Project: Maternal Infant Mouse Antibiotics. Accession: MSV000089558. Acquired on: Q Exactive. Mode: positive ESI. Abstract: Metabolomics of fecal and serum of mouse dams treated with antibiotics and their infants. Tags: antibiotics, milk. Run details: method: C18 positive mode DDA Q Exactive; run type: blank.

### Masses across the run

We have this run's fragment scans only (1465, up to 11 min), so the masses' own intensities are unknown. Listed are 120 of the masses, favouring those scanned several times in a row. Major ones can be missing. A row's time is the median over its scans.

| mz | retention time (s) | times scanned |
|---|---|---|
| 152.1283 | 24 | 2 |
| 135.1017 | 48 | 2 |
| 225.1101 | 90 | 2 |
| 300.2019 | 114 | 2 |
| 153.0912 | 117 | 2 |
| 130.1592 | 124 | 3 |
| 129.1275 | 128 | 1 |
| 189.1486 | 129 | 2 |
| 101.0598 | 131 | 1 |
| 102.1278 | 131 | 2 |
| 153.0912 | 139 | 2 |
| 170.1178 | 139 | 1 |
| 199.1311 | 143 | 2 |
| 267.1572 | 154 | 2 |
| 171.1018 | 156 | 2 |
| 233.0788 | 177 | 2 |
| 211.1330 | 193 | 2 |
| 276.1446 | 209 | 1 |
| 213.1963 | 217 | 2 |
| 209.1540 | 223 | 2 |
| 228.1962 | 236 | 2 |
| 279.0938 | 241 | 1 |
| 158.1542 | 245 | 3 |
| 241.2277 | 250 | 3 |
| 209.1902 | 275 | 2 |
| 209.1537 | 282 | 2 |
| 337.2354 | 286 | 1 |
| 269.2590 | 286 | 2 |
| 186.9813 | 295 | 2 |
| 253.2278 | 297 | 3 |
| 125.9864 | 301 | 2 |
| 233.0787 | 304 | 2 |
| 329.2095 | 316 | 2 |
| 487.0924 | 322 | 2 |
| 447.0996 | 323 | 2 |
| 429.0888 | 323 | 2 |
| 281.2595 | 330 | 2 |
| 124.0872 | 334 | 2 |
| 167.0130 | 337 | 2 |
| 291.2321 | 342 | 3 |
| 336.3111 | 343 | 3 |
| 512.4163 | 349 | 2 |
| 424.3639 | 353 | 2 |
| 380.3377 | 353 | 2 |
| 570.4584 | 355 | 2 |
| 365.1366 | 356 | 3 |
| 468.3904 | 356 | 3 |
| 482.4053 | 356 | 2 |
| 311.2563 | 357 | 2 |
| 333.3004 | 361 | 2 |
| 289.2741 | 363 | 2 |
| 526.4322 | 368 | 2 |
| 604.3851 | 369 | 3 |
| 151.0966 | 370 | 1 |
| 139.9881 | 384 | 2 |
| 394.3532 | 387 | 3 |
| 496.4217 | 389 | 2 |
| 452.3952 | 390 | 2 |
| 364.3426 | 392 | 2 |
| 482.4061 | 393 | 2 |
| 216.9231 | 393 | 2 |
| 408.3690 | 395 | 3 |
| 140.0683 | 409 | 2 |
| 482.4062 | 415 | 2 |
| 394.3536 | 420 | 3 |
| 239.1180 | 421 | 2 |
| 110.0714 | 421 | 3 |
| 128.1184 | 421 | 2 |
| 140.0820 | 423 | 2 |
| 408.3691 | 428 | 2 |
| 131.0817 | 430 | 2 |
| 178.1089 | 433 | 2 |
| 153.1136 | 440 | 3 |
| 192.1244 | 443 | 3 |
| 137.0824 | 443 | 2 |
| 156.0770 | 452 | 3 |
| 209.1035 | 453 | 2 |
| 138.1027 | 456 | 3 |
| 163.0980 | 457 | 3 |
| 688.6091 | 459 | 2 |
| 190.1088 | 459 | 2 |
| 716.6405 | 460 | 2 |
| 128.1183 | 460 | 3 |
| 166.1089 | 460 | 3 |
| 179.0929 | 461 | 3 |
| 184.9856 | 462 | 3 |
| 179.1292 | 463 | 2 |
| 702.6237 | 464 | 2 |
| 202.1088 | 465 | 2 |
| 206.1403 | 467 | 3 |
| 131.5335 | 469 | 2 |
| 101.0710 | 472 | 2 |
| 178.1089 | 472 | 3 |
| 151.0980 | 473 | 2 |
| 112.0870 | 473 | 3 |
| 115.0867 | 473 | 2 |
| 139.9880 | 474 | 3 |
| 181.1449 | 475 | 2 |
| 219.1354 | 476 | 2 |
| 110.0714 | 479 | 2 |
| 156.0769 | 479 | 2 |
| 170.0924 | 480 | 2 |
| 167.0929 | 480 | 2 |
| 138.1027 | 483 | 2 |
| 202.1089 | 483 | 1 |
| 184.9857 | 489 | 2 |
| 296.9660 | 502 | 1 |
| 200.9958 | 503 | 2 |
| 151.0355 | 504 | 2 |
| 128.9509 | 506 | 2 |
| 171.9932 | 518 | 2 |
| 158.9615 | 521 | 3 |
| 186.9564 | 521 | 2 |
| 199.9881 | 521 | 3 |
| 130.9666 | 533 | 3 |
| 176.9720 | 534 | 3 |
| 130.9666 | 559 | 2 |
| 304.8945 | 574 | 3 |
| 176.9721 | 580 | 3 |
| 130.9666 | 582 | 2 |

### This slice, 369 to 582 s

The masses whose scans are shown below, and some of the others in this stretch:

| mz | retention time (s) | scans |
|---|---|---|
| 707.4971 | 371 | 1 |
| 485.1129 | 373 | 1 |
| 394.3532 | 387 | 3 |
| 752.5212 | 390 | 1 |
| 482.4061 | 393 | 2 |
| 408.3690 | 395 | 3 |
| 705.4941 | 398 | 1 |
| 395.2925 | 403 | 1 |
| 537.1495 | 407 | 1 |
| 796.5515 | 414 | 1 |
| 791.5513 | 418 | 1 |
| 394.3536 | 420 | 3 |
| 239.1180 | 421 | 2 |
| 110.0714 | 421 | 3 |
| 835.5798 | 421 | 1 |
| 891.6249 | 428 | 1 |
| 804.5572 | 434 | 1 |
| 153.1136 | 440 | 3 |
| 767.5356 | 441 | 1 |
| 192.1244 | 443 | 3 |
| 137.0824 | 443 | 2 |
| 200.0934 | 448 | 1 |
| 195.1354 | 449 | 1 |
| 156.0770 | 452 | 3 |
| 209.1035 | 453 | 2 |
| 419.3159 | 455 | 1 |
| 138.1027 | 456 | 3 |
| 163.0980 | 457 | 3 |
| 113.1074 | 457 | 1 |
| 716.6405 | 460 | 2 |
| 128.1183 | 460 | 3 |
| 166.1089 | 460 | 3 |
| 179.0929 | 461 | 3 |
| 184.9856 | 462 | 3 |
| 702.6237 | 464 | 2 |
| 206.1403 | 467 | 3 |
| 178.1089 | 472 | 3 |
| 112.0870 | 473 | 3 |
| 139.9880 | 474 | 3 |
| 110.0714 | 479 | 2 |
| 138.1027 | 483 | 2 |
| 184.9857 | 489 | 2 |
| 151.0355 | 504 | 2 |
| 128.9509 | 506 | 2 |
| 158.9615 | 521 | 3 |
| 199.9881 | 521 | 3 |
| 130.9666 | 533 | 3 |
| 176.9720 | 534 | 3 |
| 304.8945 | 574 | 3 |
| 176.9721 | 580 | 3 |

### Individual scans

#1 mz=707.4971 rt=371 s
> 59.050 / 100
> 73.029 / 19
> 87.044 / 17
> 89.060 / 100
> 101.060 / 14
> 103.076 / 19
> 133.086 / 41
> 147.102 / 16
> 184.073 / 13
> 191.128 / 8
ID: Tentative formulas, best first: C37H71O12+ 0.19; C36H72N2O9P+ 0.14. Fragments with one fitting formula: 147.102 C7H15O3+, 133.086 C6H13O3+, 103.076 C5H11O2+, 101.060 C5H9O2+, 89.060 C4H9O2+, 87.044 C4H7O2+, 73.029 C3H5O2+, 59.050 C3H7O+.

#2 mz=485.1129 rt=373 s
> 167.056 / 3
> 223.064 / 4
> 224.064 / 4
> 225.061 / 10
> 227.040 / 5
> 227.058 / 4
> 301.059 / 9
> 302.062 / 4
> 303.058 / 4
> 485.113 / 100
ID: Reads as siloxane background ion. Estimated probability 0.90.

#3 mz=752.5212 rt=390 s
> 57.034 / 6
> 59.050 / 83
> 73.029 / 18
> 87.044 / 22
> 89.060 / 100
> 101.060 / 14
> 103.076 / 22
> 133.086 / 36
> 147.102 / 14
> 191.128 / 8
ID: Fragments with one fitting formula: 147.102 C7H15O3+, 133.086 C6H13O3+, 103.076 C5H11O2+, 101.060 C5H9O2+, 89.060 C4H9O2+, 87.044 C4H7O2+, 73.029 C3H5O2+, 59.050 C3H7O+, 57.034 C3H5O+.

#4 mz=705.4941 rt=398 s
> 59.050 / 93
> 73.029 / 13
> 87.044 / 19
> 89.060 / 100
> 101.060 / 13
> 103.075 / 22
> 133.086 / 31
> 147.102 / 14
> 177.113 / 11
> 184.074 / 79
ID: Tentative formulas, best first: C41H69O9+ 0.83. Top candidate: [M+H]+ of C41H68O9. If C41H69O9+: assigned ions: 147.102 C7H15O3+, 103.075 C5H11O2+, 101.060 C5H9O2+, 87.044 C4H7O2+, 73.029 C3H5O2+, 59.050 C3H7O+.

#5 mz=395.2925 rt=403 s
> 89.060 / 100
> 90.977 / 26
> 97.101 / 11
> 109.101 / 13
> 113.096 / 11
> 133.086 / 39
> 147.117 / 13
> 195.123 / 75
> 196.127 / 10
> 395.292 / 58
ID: Ion formula probably C25H40NaO2+. This ion alone may not settle the call.

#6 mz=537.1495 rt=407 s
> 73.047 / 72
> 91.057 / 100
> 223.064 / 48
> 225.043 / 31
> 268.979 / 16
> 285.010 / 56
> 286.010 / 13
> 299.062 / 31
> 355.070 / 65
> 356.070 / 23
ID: Reads as siloxane background ion. Estimated probability 0.95.

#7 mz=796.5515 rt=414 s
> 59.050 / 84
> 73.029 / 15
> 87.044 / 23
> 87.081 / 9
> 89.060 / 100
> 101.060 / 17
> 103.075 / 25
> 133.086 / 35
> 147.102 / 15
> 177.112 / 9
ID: Fragments with one fitting formula: 147.102 C7H15O3+, 133.086 C6H13O3+, 103.075 C5H11O2+, 101.060 C5H9O2+, 89.060 C4H9O2+, 87.081 C5H11O+, 87.044 C4H7O2+, 73.029 C3H5O2+, 59.050 C3H7O+.

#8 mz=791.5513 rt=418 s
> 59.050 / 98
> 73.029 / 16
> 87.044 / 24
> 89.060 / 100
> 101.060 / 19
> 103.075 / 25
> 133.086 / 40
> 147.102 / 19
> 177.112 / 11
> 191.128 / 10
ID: Fragments with one fitting formula: 147.102 C7H15O3+, 133.086 C6H13O3+, 103.075 C5H11O2+, 101.060 C5H9O2+, 89.060 C4H9O2+, 87.044 C4H7O2+, 73.029 C3H5O2+, 59.050 C3H7O+.

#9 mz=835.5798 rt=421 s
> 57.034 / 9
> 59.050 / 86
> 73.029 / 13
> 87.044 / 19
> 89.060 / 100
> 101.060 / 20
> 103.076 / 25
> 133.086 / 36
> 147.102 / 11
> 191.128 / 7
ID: Fragments with one fitting formula: 147.102 C7H15O3+, 133.086 C6H13O3+, 103.076 C5H11O2+, 101.060 C5H9O2+, 89.060 C4H9O2+, 87.044 C4H7O2+, 73.029 C3H5O2+, 59.050 C3H7O+, 57.034 C3H5O+.

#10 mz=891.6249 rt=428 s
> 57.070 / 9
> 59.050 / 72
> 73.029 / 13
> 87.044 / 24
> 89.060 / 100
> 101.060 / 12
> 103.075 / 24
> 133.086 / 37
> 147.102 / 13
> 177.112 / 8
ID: Fragments with one fitting formula: 147.102 C7H15O3+, 133.086 C6H13O3+, 103.075 C5H11O2+, 101.060 C5H9O2+, 89.060 C4H9O2+, 87.044 C4H7O2+, 73.029 C3H5O2+, 59.050 C3H7O+, 57.070 C4H9+.

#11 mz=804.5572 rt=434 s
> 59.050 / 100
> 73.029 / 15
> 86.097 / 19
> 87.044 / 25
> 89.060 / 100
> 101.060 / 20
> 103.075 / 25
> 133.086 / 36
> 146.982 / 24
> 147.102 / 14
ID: Fragments with one fitting formula: 147.102 C7H15O3+, 133.086 C6H13O3+, 103.075 C5H11O2+, 101.060 C5H9O2+, 89.060 C4H9O2+, 87.044 C4H7O2+, 86.097 C5H12N+, 73.029 C3H5O2+, 59.050 C3H7O+.

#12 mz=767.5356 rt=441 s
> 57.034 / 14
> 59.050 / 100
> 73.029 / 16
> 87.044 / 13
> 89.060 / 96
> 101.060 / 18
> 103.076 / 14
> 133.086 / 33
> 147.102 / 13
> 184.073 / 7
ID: Fragments with one fitting formula: 147.102 C7H15O3+, 133.086 C6H13O3+, 103.076 C5H11O2+, 101.060 C5H9O2+, 89.060 C4H9O2+, 87.044 C4H7O2+, 73.029 C3H5O2+, 59.050 C3H7O+, 57.034 C3H5O+.

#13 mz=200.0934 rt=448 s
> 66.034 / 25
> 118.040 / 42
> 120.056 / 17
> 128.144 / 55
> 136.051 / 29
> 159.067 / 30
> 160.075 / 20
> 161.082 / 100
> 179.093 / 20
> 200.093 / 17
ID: Ion formula probably C10H10N5+. This ion alone may not settle the call. Estimated probability 0.73.
Peak formulas, by exact mass:
m/z 66.034 C4H4N+
m/z 118.040 C6H4N3+ (loss of C4H6N2)
m/z 120.056 C6H6N3+ (loss of C4H4N2)
m/z 159.067 C8H7N4+ (loss of C2H3N)
m/z 160.075 C8H8N4+•
m/z 161.082 C8H9N4+ (loss of C2HN)
m/z 200.093 precursor

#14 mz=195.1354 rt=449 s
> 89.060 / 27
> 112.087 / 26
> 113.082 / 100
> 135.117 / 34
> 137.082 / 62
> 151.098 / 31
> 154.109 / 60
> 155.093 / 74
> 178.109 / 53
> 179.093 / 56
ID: Ion formula probably C8H15N6+. Estimated probability 0.55.
Peak formulas, by exact mass:
m/z 112.087 C5H10N3+ (loss of C3H5N3)
m/z 113.082 C4H9N4+ (loss of C4H6N2)
m/z 137.082 C6H9N4+ (loss of C2H6N2)
m/z 151.098 C7H11N4+ (loss of CH4N2)
m/z 154.109 C6H12N5+ (loss of C2H3N)
m/z 178.109 C8H12N5+ (loss of NH3)

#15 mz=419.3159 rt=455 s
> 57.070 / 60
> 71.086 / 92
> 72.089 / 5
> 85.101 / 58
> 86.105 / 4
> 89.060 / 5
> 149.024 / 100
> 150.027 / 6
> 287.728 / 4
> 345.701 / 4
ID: Ion C26H43O4+; neutral C26H42O4, RDBE 6; structure open.
Peak formulas, by exact mass:
m/z 57.070 C4H9+
m/z 71.086 C5H11+
m/z 85.101 C6H13+
m/z 149.024 C8H5O3+

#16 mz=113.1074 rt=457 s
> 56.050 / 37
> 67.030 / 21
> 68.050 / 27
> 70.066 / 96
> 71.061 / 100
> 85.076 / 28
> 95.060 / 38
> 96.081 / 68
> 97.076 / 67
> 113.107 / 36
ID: Ion C6H13N2+, likely [M+H]+ of C6H12N2; structure open. Estimated probability 0.95.
Peak formulas, by exact mass:
m/z 56.050 C3H6N+ (loss of C3H7N)
m/z 68.050 C4H6N+ (loss of C2H7N)
m/z 70.066 C4H8N+ (loss of C2H5N)
m/z 71.061 C3H7N2+ (loss of C3H6)
m/z 85.076 C4H9N2+ (loss of C2H4)
m/z 96.081 C6H10N+ (loss of NH3)
m/z 97.076 C5H9N2+ (loss of CH4)
m/z 113.107 precursor

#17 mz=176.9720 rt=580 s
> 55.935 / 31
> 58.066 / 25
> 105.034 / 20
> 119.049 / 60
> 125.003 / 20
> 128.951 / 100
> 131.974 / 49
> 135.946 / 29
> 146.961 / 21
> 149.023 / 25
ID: Reads as iron adduct ion (FeC3H7NO4+). Estimated probability 0.95.

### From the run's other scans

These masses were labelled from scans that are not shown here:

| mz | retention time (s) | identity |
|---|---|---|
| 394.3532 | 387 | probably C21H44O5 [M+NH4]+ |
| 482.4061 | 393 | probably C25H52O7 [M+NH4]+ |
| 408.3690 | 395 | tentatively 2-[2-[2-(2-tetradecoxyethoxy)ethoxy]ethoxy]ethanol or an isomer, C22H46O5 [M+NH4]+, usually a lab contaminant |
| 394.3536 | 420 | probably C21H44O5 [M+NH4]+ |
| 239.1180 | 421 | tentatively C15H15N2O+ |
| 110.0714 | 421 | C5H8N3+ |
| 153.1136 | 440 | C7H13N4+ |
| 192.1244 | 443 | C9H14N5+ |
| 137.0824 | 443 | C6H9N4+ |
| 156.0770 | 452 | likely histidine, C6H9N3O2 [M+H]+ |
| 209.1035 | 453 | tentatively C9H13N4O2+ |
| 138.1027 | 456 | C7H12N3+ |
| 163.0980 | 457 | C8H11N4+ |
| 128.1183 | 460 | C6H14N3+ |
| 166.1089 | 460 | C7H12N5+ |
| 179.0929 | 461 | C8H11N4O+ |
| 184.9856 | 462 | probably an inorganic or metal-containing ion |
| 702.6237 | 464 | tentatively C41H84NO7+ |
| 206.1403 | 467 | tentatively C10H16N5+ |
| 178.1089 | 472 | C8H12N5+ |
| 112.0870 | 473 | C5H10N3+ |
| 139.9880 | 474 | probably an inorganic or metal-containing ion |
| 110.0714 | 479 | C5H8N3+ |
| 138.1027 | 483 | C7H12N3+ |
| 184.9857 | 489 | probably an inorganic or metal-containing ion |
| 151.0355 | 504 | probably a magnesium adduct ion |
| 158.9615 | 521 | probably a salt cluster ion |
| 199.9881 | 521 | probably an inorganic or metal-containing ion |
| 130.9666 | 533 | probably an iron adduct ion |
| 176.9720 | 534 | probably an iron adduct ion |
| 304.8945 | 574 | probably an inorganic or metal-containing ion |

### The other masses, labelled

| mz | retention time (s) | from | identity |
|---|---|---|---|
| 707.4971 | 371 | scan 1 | not assigned |
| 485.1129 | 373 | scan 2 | probably a siloxane background ion |
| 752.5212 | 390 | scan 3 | not assigned |
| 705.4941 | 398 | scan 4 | not assigned |
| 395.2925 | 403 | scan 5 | tentatively C25H40NaO2+ |
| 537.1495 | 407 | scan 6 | probably a siloxane background ion |
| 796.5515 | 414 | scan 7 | not assigned |
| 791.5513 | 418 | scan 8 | not assigned |
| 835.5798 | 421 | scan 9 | not assigned |
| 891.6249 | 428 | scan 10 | not assigned |
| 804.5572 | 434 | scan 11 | not assigned |
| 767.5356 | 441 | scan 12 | not assigned |
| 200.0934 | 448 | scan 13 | tentatively C10H10N5+ |
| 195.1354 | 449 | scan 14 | tentatively C8H15N6+ |
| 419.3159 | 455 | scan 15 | C26H43O4+ |
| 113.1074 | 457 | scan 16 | probably C6H12N2 [M+H]+ |
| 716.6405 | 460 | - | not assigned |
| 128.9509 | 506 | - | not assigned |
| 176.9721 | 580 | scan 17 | probably an iron adduct ion |